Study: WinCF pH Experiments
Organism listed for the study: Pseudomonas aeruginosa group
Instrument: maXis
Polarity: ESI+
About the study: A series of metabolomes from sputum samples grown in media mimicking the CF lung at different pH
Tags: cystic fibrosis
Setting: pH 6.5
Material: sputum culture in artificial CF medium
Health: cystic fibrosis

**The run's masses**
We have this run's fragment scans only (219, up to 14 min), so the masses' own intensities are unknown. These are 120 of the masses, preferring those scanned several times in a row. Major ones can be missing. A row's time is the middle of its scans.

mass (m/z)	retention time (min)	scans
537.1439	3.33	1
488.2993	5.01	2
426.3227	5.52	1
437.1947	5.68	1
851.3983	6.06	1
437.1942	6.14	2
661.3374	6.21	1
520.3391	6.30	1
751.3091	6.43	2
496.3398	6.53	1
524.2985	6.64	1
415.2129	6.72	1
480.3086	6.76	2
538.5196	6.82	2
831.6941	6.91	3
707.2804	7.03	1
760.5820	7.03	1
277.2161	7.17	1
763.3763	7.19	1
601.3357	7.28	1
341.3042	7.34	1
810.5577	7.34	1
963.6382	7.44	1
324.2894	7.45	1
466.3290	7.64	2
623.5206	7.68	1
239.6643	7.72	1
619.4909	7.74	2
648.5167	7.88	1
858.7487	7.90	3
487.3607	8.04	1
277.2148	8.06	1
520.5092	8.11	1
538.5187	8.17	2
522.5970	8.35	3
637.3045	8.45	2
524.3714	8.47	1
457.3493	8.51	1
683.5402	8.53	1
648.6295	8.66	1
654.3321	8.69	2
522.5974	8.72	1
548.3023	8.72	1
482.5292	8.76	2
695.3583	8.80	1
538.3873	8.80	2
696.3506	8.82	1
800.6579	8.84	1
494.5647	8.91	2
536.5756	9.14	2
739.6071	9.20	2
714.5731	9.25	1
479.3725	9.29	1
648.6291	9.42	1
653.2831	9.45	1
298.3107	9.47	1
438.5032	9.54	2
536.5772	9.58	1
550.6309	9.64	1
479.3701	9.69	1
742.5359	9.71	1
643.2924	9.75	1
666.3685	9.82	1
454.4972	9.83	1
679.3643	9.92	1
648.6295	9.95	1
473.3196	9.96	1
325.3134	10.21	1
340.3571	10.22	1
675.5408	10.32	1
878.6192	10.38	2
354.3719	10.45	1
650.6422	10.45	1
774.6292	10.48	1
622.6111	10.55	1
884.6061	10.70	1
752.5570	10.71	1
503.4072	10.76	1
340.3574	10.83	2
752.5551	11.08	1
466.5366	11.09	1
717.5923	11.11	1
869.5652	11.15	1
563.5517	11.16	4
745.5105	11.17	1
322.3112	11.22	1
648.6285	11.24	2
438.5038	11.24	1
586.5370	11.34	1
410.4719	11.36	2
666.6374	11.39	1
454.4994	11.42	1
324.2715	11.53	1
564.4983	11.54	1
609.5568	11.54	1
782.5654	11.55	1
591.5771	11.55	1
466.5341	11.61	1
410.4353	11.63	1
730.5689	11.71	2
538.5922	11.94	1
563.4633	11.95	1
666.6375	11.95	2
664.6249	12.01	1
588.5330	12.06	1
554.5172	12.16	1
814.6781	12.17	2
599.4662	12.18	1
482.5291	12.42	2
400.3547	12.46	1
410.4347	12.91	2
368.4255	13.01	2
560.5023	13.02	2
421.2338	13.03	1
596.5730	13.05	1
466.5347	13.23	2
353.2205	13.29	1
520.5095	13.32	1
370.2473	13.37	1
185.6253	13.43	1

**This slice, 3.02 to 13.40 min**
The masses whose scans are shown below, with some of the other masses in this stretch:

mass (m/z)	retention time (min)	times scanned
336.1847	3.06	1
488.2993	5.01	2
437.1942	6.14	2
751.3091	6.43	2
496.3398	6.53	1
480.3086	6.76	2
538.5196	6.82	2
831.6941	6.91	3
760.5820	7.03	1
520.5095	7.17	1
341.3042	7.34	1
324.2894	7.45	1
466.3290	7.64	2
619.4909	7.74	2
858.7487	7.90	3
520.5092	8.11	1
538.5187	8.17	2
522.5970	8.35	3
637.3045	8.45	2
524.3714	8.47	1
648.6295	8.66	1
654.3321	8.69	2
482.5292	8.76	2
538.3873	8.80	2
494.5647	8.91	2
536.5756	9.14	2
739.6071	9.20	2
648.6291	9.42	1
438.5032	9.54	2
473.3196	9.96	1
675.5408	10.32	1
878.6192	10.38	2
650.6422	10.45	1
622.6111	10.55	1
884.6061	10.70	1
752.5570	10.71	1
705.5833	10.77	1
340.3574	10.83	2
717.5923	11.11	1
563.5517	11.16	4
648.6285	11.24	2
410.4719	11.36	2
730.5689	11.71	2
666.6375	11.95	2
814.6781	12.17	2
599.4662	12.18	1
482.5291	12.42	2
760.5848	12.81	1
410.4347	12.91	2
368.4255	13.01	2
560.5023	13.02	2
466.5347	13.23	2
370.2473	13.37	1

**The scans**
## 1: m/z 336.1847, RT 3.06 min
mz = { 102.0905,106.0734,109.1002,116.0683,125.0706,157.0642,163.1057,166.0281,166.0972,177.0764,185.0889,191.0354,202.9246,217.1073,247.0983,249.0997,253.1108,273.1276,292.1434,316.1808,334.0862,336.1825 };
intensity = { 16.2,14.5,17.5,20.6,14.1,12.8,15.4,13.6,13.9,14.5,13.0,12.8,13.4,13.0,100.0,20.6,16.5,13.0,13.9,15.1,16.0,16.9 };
[M+H]+ of C18H26ClN3O; best candidate, uncertain: Hydroxychloroquine, CCN(CCO)CCCC(C)Nc1ccnc2cc(Cl)ccc12.

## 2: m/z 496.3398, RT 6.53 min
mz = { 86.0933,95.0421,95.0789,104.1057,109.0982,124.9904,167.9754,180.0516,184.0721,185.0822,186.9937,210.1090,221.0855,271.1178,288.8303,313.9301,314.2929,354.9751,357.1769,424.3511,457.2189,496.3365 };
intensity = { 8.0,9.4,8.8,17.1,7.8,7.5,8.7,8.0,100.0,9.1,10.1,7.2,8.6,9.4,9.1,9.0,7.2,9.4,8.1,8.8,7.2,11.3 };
lysophosphatidylcholine; LPC 16:0; C24H50NO7P; [M+H]+.

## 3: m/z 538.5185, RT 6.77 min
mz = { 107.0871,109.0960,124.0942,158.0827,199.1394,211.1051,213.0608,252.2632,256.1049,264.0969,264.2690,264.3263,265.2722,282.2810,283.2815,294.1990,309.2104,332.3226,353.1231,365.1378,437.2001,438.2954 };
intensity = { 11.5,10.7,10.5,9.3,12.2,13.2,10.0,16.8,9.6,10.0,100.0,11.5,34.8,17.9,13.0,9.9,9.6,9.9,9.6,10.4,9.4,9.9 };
The fragments point to ceramide: Cer 18:1;O2/16:0, C34H67NO3, [M+H]+. Double-bond positions are not determined.

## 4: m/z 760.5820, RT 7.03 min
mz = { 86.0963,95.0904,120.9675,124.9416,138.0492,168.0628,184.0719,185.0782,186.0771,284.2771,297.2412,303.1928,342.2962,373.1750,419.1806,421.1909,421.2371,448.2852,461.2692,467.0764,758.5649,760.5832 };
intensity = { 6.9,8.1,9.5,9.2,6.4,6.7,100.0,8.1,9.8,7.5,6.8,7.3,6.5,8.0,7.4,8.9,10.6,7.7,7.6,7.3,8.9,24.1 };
phosphatidylcholine; PC 34:1; C42H82NO8P; [M+H]+.

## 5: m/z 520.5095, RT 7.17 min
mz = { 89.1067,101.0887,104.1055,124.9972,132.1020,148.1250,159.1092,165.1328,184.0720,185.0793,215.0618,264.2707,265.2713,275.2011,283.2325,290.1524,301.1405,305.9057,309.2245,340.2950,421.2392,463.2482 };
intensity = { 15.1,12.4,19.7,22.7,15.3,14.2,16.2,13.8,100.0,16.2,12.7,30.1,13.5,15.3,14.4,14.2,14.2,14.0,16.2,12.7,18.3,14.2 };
[M+H-H2O]+ of Cer 18:1;O2/16:0, C34H67NO3 (rule-based lipid annotation). Double-bond positions are not determined.

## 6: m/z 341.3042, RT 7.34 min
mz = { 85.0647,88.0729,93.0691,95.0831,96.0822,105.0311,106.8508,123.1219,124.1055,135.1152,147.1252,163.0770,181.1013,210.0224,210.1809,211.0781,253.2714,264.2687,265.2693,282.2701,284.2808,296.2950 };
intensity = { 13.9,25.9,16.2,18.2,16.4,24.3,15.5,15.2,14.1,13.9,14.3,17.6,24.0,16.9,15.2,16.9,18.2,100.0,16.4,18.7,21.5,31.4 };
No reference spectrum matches. No formula scored well. Small ions: 93.0691 C7H9+.

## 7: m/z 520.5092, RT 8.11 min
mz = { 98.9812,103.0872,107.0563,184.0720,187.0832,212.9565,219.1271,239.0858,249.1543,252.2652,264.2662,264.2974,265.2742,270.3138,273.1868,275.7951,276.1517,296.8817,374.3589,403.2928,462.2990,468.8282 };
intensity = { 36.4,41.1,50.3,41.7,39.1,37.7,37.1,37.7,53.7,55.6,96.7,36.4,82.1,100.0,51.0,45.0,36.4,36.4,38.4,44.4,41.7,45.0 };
Cer 18:1;O2/16:0, C34H67NO3, [M+H-H2O]+; ceramide by its class-specific fragments.

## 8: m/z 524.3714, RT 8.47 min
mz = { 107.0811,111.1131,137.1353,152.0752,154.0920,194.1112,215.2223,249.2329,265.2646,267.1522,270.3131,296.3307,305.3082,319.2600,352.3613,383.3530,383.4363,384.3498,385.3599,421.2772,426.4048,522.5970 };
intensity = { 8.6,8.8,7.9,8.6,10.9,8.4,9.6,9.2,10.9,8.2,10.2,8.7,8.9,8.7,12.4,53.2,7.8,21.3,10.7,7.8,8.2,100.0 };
LPE 21:0, C26H54NO7P, [M+H]+; lysophosphatidylethanolamine by its class-specific fragments.

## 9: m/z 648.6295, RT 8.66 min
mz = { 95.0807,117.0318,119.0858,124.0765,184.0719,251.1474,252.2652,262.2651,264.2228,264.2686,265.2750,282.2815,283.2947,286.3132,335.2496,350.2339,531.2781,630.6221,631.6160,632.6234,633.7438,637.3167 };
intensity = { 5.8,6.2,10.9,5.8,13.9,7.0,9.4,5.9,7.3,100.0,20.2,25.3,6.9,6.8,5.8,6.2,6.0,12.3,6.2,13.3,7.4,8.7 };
The fragments point to ceramide: Cer 18:1;O2/24:1, C42H81NO3, [M+H]+.

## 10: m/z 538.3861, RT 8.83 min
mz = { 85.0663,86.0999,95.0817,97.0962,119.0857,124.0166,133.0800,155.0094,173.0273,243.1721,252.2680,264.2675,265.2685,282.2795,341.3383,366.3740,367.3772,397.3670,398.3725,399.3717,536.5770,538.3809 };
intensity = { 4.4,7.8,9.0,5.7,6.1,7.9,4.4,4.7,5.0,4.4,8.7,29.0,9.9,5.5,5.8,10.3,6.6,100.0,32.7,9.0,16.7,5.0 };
Lipid: LPE 22:0 (C27H56NO7P, [M+H]+).

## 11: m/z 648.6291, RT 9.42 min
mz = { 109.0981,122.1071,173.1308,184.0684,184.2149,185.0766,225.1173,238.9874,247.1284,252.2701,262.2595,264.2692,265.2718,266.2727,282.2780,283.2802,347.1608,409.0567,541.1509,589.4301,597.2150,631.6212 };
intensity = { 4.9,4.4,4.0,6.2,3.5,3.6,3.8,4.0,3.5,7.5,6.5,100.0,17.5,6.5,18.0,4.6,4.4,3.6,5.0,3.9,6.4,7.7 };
Level 3: Cer 18:1;O2/24:1 | C42H81NO3 | [M+H]+. Double-bond positions are not determined.

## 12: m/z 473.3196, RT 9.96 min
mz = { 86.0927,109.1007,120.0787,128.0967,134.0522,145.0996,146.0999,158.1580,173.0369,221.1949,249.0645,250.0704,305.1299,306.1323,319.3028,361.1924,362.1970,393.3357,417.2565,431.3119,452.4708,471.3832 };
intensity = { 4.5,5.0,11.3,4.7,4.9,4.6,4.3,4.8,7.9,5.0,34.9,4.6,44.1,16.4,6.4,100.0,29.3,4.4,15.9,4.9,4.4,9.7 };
C29H46O3P+; most likely C29H45O3P as [M+H]+. No structure assigned. Class: Benzene and substituted derivatives. This scan alone may not settle the call.
Chance of each structure for C29H45O3P [M+H]+: bis(2,4-ditert-butylphenyl) methyl phosphite, COP(Oc1ccc(C(C)(C)C)cc1C(C)(C)C)Oc1ccc(C(C)(C)C)cc1C(C)(C)C 0.24; CC(C)(C)c1ccc(OP(C)(=O)Oc2ccc(C(C)(C)C)cc2C(C)(C)C)c(C(C)(C)C)c1 0.07; Cc1cc(C(C)(C)C)c(OP(O)Oc2ccc(C(C)(C)C)cc2C(C)(C)C)c(C(C)(C)C)c1 0.03; something else 0.66

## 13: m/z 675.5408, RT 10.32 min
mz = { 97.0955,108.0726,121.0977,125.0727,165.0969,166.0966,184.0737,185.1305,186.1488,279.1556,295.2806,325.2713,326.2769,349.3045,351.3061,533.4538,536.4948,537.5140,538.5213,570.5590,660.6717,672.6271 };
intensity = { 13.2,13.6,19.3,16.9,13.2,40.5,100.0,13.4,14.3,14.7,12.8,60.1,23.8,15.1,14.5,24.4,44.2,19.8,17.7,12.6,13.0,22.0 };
sphingomyelin; SM 32:1;O2; C37H75N2O6P; [M+H]+.

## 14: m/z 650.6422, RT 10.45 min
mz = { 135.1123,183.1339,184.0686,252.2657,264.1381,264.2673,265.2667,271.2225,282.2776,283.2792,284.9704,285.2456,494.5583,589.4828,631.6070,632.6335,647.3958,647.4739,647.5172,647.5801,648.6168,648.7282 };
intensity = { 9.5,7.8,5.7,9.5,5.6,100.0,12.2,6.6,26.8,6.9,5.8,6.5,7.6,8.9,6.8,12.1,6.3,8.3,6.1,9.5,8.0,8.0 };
Fragments are those of a ceramide. Mass fits Cer 18:1;O2/24:0, C42H83NO3, as [M+H]+.

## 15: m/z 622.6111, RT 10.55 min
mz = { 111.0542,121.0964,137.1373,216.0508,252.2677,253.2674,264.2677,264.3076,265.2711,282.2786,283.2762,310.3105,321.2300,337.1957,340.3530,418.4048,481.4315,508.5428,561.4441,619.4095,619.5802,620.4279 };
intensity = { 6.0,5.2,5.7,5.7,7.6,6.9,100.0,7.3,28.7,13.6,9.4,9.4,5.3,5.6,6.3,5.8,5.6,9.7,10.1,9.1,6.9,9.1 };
Cer 18:1;O2/22:0, C40H79NO3, [M+H]+; ceramide by its class-specific fragments. Double-bond positions are not determined.

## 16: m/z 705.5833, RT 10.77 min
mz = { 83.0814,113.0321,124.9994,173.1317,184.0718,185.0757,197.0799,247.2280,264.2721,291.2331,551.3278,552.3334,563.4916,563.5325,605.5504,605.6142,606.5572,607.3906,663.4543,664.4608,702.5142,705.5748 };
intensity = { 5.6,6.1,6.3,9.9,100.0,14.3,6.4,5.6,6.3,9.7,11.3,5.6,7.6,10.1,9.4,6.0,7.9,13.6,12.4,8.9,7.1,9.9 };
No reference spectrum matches. No formula scored well. Small ions: 173.1317 C13H17+.

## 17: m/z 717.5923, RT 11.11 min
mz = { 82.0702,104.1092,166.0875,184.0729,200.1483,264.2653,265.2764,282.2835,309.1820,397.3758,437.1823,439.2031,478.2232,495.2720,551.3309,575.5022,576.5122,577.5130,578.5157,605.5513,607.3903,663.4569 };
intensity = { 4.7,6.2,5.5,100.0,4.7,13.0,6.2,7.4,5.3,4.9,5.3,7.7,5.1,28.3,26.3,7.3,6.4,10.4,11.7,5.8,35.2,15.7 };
sphingomyelin; SM 35:1;O2; C40H81N2O6P; [M+H]+. Sum composition; the individual chains are not resolved.

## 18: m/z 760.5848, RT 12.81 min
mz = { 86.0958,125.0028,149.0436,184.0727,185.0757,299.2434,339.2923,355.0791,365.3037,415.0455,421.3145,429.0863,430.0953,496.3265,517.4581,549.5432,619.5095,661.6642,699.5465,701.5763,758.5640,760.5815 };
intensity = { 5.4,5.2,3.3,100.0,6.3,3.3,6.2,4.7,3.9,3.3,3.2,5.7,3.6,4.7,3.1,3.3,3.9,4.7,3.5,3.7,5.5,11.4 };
Level 3: PC 34:1 | C42H82NO8P | [M+H]+.

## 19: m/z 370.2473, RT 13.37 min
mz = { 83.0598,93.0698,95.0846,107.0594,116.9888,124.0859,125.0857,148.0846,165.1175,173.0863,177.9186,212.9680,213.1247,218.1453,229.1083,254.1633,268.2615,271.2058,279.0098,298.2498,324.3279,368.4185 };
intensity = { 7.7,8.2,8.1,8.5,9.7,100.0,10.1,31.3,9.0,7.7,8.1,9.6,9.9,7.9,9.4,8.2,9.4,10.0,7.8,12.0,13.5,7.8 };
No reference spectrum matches. No formula scored well. Small ions: 93.0698 C7H9+, 83.0598 C4H7N2+.

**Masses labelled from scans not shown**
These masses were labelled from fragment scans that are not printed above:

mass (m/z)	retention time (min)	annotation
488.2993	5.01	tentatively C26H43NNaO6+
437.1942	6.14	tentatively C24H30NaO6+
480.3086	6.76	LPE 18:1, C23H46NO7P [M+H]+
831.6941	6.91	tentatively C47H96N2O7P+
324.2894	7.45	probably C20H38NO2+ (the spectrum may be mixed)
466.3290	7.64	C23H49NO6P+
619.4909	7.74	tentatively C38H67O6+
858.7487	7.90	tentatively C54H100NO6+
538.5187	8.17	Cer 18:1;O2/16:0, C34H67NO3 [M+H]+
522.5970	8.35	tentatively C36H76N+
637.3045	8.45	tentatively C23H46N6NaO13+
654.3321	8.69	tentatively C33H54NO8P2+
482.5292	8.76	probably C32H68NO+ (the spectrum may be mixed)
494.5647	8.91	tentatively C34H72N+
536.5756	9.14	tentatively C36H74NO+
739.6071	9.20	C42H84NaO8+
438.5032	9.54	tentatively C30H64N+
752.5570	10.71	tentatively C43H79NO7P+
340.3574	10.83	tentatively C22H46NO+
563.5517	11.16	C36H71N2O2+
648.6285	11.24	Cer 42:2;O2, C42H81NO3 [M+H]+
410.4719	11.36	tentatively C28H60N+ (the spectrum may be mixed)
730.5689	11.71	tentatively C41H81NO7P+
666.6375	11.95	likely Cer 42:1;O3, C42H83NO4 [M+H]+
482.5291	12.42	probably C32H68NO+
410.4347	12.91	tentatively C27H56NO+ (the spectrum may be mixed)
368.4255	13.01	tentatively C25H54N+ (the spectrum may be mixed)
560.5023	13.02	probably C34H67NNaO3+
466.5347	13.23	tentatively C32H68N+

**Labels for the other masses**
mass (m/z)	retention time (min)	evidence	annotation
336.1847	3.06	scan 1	tentatively Hydroxychloroquine, C18H26ClN3O [M+H]+
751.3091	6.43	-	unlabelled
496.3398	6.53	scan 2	LPC 16:0, C24H50NO7P [M+H]+
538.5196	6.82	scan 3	Cer 18:1;O2/16:0, C34H67NO3 [M+H]+
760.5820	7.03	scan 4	PC 34:1, C42H82NO8P [M+H]+
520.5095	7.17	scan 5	Cer 18:1;O2/16:0, C34H67NO3 [M+H-H2O]+
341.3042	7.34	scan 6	unlabelled
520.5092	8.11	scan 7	Cer 18:1;O2/16:0, C34H67NO3 [M+H-H2O]+
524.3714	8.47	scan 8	LPE 21:0, C26H54NO7P [M+H]+
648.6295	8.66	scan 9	Cer 18:1;O2/24:1, C42H81NO3 [M+H]+
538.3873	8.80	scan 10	LPE 22:0, C27H56NO7P [M+H]+
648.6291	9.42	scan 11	Cer 18:1;O2/24:1, C42H81NO3 [M+H]+
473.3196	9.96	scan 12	probably C29H45O3P [M+H]+
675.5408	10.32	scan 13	SM 32:1;O2, C37H75N2O6P [M+H]+
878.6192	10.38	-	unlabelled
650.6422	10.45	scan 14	Cer 18:1;O2/24:0, C42H83NO3 [M+H]+
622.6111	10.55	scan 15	Cer 18:1;O2/22:0, C40H79NO3 [M+H]+
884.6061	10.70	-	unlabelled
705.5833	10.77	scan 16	unlabelled
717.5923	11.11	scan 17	SM 35:1;O2, C40H81N2O6P [M+H]+
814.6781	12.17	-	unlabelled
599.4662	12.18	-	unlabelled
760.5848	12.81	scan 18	PC 34:1, C42H82NO8P [M+H]+
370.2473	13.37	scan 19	unlabelled